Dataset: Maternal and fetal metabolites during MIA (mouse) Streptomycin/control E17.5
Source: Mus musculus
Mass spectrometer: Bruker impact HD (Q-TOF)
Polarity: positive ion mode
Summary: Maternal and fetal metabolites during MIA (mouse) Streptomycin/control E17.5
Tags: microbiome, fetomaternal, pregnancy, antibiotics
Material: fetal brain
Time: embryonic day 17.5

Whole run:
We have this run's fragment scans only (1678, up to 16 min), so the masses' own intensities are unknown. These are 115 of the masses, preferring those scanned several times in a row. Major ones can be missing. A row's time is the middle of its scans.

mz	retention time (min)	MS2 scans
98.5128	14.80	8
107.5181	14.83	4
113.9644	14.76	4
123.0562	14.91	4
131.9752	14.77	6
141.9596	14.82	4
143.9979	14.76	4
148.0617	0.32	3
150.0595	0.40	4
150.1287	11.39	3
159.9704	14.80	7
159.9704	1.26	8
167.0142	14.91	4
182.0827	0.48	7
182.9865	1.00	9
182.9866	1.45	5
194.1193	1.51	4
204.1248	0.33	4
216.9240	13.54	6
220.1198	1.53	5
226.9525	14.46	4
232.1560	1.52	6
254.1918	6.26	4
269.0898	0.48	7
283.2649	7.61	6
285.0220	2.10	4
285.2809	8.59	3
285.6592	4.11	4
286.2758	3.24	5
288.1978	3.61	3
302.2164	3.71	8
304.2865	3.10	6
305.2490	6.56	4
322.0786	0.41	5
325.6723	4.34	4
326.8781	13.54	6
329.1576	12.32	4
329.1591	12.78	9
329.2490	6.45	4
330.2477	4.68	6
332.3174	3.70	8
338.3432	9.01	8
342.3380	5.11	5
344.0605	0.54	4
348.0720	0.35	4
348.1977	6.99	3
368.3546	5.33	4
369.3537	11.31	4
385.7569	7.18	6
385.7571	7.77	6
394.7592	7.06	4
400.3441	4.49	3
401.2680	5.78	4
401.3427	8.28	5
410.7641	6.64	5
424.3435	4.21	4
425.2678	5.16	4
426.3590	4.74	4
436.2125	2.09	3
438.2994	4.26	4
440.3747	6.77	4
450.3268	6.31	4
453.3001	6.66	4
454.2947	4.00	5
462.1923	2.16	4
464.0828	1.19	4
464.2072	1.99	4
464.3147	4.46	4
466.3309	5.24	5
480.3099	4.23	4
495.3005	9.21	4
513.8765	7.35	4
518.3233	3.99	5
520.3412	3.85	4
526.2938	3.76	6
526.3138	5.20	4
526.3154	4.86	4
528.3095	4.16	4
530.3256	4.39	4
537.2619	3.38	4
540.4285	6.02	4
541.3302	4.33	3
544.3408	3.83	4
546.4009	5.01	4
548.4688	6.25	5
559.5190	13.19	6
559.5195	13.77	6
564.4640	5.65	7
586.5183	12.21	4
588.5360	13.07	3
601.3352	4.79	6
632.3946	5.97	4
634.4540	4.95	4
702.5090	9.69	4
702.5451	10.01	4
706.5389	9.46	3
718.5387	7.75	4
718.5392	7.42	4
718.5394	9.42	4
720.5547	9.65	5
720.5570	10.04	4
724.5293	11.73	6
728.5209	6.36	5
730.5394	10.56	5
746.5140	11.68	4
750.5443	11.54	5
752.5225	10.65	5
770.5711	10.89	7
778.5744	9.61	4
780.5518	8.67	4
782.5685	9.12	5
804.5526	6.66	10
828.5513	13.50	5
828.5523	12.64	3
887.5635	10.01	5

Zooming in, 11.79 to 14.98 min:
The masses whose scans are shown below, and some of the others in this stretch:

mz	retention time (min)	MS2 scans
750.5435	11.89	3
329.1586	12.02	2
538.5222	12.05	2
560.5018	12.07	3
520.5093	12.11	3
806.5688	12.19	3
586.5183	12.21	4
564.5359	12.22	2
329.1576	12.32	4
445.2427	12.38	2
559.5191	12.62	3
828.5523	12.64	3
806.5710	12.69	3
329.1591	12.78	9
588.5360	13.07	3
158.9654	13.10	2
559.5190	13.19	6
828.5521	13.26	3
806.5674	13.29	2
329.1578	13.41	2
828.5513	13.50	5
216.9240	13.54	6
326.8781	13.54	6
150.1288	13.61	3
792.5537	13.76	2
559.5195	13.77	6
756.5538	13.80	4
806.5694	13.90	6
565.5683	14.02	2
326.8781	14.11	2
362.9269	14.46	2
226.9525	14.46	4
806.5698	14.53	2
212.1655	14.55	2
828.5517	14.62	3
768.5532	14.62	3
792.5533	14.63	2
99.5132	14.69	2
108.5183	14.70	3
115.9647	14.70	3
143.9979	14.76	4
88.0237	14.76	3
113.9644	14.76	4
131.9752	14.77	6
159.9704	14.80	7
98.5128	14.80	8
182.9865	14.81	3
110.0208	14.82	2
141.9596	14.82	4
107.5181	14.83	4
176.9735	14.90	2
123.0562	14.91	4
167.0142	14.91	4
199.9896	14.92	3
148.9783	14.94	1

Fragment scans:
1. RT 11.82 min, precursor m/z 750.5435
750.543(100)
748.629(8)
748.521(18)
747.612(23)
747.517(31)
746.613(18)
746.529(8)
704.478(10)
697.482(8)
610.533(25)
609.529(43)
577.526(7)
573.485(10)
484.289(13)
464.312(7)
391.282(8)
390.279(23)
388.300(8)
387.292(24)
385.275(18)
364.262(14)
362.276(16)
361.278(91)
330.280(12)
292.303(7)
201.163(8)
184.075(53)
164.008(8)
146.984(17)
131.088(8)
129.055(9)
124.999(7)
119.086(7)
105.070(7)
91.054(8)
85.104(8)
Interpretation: Fragments: 610.533 C37H73NO3P+, 387.292 C25H39O3+, 361.278 C23H37O3+, 146.984 C4H4O4P+. Composition C43H77NO7P+; not identified further. Class: Glycerophospholipids.

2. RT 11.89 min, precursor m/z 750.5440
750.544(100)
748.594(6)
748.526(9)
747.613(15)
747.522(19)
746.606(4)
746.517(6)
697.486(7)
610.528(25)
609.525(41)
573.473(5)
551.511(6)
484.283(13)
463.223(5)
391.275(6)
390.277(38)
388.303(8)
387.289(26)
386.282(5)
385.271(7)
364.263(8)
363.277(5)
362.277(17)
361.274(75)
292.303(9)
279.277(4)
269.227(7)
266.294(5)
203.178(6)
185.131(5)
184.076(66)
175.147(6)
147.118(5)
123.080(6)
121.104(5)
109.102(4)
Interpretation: Fragments: 484.283 C25H43NO6P+, 387.289 C25H39O3+, 361.274 C23H37O3+. Composition C43H77NO7P+; not identified further. Class: Glycerophospholipids.

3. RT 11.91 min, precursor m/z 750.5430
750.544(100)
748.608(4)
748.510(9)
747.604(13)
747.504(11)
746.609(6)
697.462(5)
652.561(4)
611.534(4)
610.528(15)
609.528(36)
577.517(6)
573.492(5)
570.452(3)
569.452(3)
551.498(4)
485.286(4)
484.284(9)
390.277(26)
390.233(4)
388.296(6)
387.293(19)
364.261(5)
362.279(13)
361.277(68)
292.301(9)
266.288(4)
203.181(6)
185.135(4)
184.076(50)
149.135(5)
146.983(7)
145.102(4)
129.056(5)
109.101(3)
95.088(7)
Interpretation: Fragment formulas: 484.284 C25H43NO6P+, 387.293 C25H39O3+, 361.277 C23H37O3+, 292.301 C20H38N+. Composition C43H77NO7P+; not identified further. Class: Glycerophospholipids.

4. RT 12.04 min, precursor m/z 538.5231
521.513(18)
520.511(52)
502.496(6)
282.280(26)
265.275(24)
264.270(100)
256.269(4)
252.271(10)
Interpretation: Fragment formulas: 520.511 C34H66NO2+, 264.270 C18H34N+. Cer 18:1;O2/16:0, C34H67NO3, [M+H]+; ceramide by its class-specific fragments.

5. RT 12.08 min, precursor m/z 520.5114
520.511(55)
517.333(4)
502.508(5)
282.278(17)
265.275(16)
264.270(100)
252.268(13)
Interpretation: Appears at about the same time as scan 4, and together they fit one molecule, C34H67NO3, as [M+H]+ there and [M+H-H2O]+ here. So this ion is probably C34H66NO2+.

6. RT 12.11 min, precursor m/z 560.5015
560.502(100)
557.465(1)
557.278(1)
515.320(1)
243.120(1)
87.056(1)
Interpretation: Elutes with scan 4, and the two masses fit one molecule, C34H67NO3, as [M+H]+ there and [M+Na]+ here. From this scan alone: Ion formula probably C36H66NO3+. A better scan would help confirm this.

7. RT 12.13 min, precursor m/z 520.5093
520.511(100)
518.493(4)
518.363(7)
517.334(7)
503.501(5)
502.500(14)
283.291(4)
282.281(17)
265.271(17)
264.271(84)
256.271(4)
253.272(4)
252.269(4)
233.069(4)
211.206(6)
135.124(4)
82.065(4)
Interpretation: Elutes with scan 4, and the two masses fit one molecule, C34H67NO3, as [M+H]+ there and [M+H-H2O]+ here. That would make the ion C34H66NO2+.

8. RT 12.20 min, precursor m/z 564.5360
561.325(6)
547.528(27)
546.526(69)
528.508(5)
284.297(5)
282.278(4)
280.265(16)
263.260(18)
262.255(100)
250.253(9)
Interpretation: Assigned ions: 546.526 C36H68NO2+, 280.265 C18H34NO+, 262.255 C18H32N+. C36H70NO3+; most likely C36H69NO3 as [M+H]+. No structure assigned. Class: Sphingolipids.

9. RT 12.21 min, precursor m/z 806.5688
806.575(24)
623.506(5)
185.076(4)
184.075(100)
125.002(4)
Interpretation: PC 38:6, C46H80NO8P, [M+H]+; phosphatidylcholine by its class-specific fragments.

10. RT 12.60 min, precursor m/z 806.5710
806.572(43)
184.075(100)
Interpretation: [M+H]+ of PC 38:6, C46H80NO8P (rule-based lipid annotation). Only the total of carbons and double bonds is known.

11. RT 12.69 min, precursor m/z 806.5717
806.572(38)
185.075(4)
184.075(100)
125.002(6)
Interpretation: phosphatidylcholine; PC 38:6; C46H80NO8P; [M+H]+.

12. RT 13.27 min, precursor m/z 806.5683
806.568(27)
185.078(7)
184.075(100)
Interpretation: phosphatidylcholine; PC 38:6; C46H80NO8P; [M+H]+.

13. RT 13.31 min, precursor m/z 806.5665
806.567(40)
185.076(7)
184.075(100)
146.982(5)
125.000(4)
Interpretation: C46H81NO8P+; most likely C46H80NO8P as [M+H]+. No structure assigned. Class: Glycerophospholipids. A better scan would help confirm this.

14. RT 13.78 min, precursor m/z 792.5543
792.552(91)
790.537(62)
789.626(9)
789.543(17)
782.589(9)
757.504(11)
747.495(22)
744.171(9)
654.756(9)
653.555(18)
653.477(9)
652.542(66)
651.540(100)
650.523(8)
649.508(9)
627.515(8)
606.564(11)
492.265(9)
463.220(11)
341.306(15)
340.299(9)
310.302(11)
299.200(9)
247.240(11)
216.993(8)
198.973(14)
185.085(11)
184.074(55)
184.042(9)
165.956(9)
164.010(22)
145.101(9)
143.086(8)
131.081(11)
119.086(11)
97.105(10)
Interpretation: Assigned ions: 652.542 C39H75NO4P+, 184.074 C5H15NO4P+. Composition C45H79NO8P+; not identified further. Class: Glycerophospholipids.

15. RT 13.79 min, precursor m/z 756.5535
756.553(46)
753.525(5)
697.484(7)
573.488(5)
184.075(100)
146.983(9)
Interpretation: C42H79NO8P+; most likely C42H78NO8P as [M+H]+. No structure assigned. Class: Glycerophospholipids.

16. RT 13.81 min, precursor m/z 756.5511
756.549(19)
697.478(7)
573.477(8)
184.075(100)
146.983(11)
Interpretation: C42H79NO8P+; most likely C42H78NO8P as [M+H]+. No structure assigned. Class: Glycerophospholipids. A better scan would help confirm this.

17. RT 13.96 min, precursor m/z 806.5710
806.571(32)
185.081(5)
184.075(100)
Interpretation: Level 3: PC 38:6 | C46H80NO8P | [M+H]+.

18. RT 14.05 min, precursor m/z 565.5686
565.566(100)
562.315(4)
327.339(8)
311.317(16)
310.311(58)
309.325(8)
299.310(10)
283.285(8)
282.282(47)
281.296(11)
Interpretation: Fragment formulas: 310.311 C20H40NO+, 282.282 C18H36NO+. C36H73N2O2+; most likely C36H72N2O2 as [M+H]+. No structure assigned.
Possible structures for C36H72N2O2 [M+H]+ (probability): N-[2-(hexadecanoylamino)ethyl]octadecanamide, CCCCCCCCCCCCCCCCCC(=O)NCCNC(=O)CCCCCCCCCCCCCCC, p=0.53 | none of these, p=0.47

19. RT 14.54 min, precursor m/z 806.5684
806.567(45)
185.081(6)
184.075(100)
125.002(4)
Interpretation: C46H81NO8P+; most likely C46H80NO8P as [M+H]+. No structure assigned. Class: Glycerophospholipids.

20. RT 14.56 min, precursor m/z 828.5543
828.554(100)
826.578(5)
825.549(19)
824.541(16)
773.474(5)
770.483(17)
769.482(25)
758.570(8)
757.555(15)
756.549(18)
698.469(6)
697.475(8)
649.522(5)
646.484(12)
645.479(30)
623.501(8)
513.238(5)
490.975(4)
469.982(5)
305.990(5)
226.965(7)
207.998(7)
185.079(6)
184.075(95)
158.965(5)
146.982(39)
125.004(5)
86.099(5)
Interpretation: Composition C46H80NNaO8P+; not identified further. Class: Glycerophospholipids. Another ion of the same compound would help confirm this.

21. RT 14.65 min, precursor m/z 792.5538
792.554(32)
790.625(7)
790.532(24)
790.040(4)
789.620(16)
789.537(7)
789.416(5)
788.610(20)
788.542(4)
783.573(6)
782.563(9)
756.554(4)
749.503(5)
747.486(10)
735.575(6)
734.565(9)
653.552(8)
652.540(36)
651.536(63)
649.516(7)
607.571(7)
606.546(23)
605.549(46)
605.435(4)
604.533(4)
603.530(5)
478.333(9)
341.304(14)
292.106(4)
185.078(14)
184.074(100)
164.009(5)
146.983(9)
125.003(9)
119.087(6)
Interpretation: Fragments: 478.333 C24H49NO6P+, 341.304 C21H41O3+, 184.074 C5H15NO4P+, 146.983 C4H4O4P+. Composition C45H79NO8P+; not identified further. Class: Glycerophospholipids.

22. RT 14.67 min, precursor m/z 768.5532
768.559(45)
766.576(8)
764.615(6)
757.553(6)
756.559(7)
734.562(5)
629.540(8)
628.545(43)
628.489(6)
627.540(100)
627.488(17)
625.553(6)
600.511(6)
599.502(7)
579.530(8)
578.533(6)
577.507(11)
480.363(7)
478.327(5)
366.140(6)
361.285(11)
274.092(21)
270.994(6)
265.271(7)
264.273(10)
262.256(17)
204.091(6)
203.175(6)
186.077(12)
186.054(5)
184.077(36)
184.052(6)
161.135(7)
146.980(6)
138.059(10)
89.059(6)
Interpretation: Fragment formulas: 627.540 C41H71O4+, 262.256 C18H32N+, 184.077 C12H10NO+. Composition C43H79NO8P+; not identified further. Class: Glycerophospholipids.

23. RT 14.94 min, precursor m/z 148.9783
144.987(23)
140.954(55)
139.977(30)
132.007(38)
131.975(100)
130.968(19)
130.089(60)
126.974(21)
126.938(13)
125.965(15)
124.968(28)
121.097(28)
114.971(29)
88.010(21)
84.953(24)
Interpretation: Precursor loses H2O to 130.968.

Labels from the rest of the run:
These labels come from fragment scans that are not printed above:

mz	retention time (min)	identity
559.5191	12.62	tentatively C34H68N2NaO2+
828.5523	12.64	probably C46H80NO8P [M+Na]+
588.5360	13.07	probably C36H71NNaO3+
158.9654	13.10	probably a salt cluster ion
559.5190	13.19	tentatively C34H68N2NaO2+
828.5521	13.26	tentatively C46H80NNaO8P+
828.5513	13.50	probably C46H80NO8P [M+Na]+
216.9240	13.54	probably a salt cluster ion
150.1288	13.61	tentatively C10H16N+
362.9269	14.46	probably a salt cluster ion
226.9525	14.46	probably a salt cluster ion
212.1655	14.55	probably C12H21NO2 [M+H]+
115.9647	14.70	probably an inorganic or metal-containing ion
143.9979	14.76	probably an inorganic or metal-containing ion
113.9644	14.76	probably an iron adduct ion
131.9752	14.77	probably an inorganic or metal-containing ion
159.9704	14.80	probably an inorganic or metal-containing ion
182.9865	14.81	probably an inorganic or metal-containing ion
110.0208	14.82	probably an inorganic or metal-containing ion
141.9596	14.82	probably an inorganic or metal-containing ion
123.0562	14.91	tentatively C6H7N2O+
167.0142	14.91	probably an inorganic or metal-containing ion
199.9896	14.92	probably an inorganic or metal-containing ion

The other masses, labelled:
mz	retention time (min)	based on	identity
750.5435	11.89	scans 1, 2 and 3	C43H77NO7P+
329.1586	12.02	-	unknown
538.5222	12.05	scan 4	Cer 18:1;O2/16:0, C34H67NO3 [M+H]+
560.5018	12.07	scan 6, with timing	tentatively C36H66NO3+, though it may just be [M+Na]+ of the molecule that gives 538.5222 (Cer 18:1;O2/16:0)
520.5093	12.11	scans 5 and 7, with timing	probably [M+H-H2O]+ of the molecule that gives 538.5222 (Cer 18:1;O2/16:0)
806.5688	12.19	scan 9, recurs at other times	PC 38:6, C46H80NO8P [M+H]+ (perhaps background, or a peak's tail)
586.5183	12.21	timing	probably [M+Na]+ of the molecule that gives 564.5359 (C36H69NO3)
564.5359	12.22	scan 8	probably C36H69NO3 [M+H]+
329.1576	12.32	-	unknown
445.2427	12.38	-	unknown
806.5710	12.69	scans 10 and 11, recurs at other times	PC 38:6, C46H80NO8P [M+H]+ (perhaps background, or a peak's tail)
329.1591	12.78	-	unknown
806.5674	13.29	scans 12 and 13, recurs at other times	PC 38:6, C46H80NO8P [M+H]+ (perhaps background, or a peak's tail)
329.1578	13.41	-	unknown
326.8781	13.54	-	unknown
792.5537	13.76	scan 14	C45H79NO8P+
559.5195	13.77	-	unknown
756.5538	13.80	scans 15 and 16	probably C42H78NO8P [M+H]+
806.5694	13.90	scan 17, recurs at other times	PC 38:6, C46H80NO8P [M+H]+ (perhaps background, or a peak's tail)
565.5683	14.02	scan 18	probably C36H72N2O2 [M+H]+
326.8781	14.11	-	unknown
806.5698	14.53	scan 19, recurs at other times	probably C46H80NO8P [M+H]+ (perhaps background, or a peak's tail)
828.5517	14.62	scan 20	probably C46H80NNaO8P+
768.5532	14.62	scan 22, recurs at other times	C43H79NO8P+ (perhaps background, or a peak's tail)
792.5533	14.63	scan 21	C45H79NO8P+
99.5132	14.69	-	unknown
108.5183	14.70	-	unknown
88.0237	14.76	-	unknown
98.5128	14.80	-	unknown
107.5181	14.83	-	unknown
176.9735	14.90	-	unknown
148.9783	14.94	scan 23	unknown

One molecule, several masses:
- At 12.05 min, 2 masses probably come from one molecule, Cer 18:1;O2/16:0 (C34H67NO3): 538.5222 [M+H]+ and 520.5093 [M+H-H2O]+.
- At 12.22 min, 2 masses probably come from one molecule, C36H69NO3: 564.5359 [M+H]+ and 586.5183 [M+Na]+.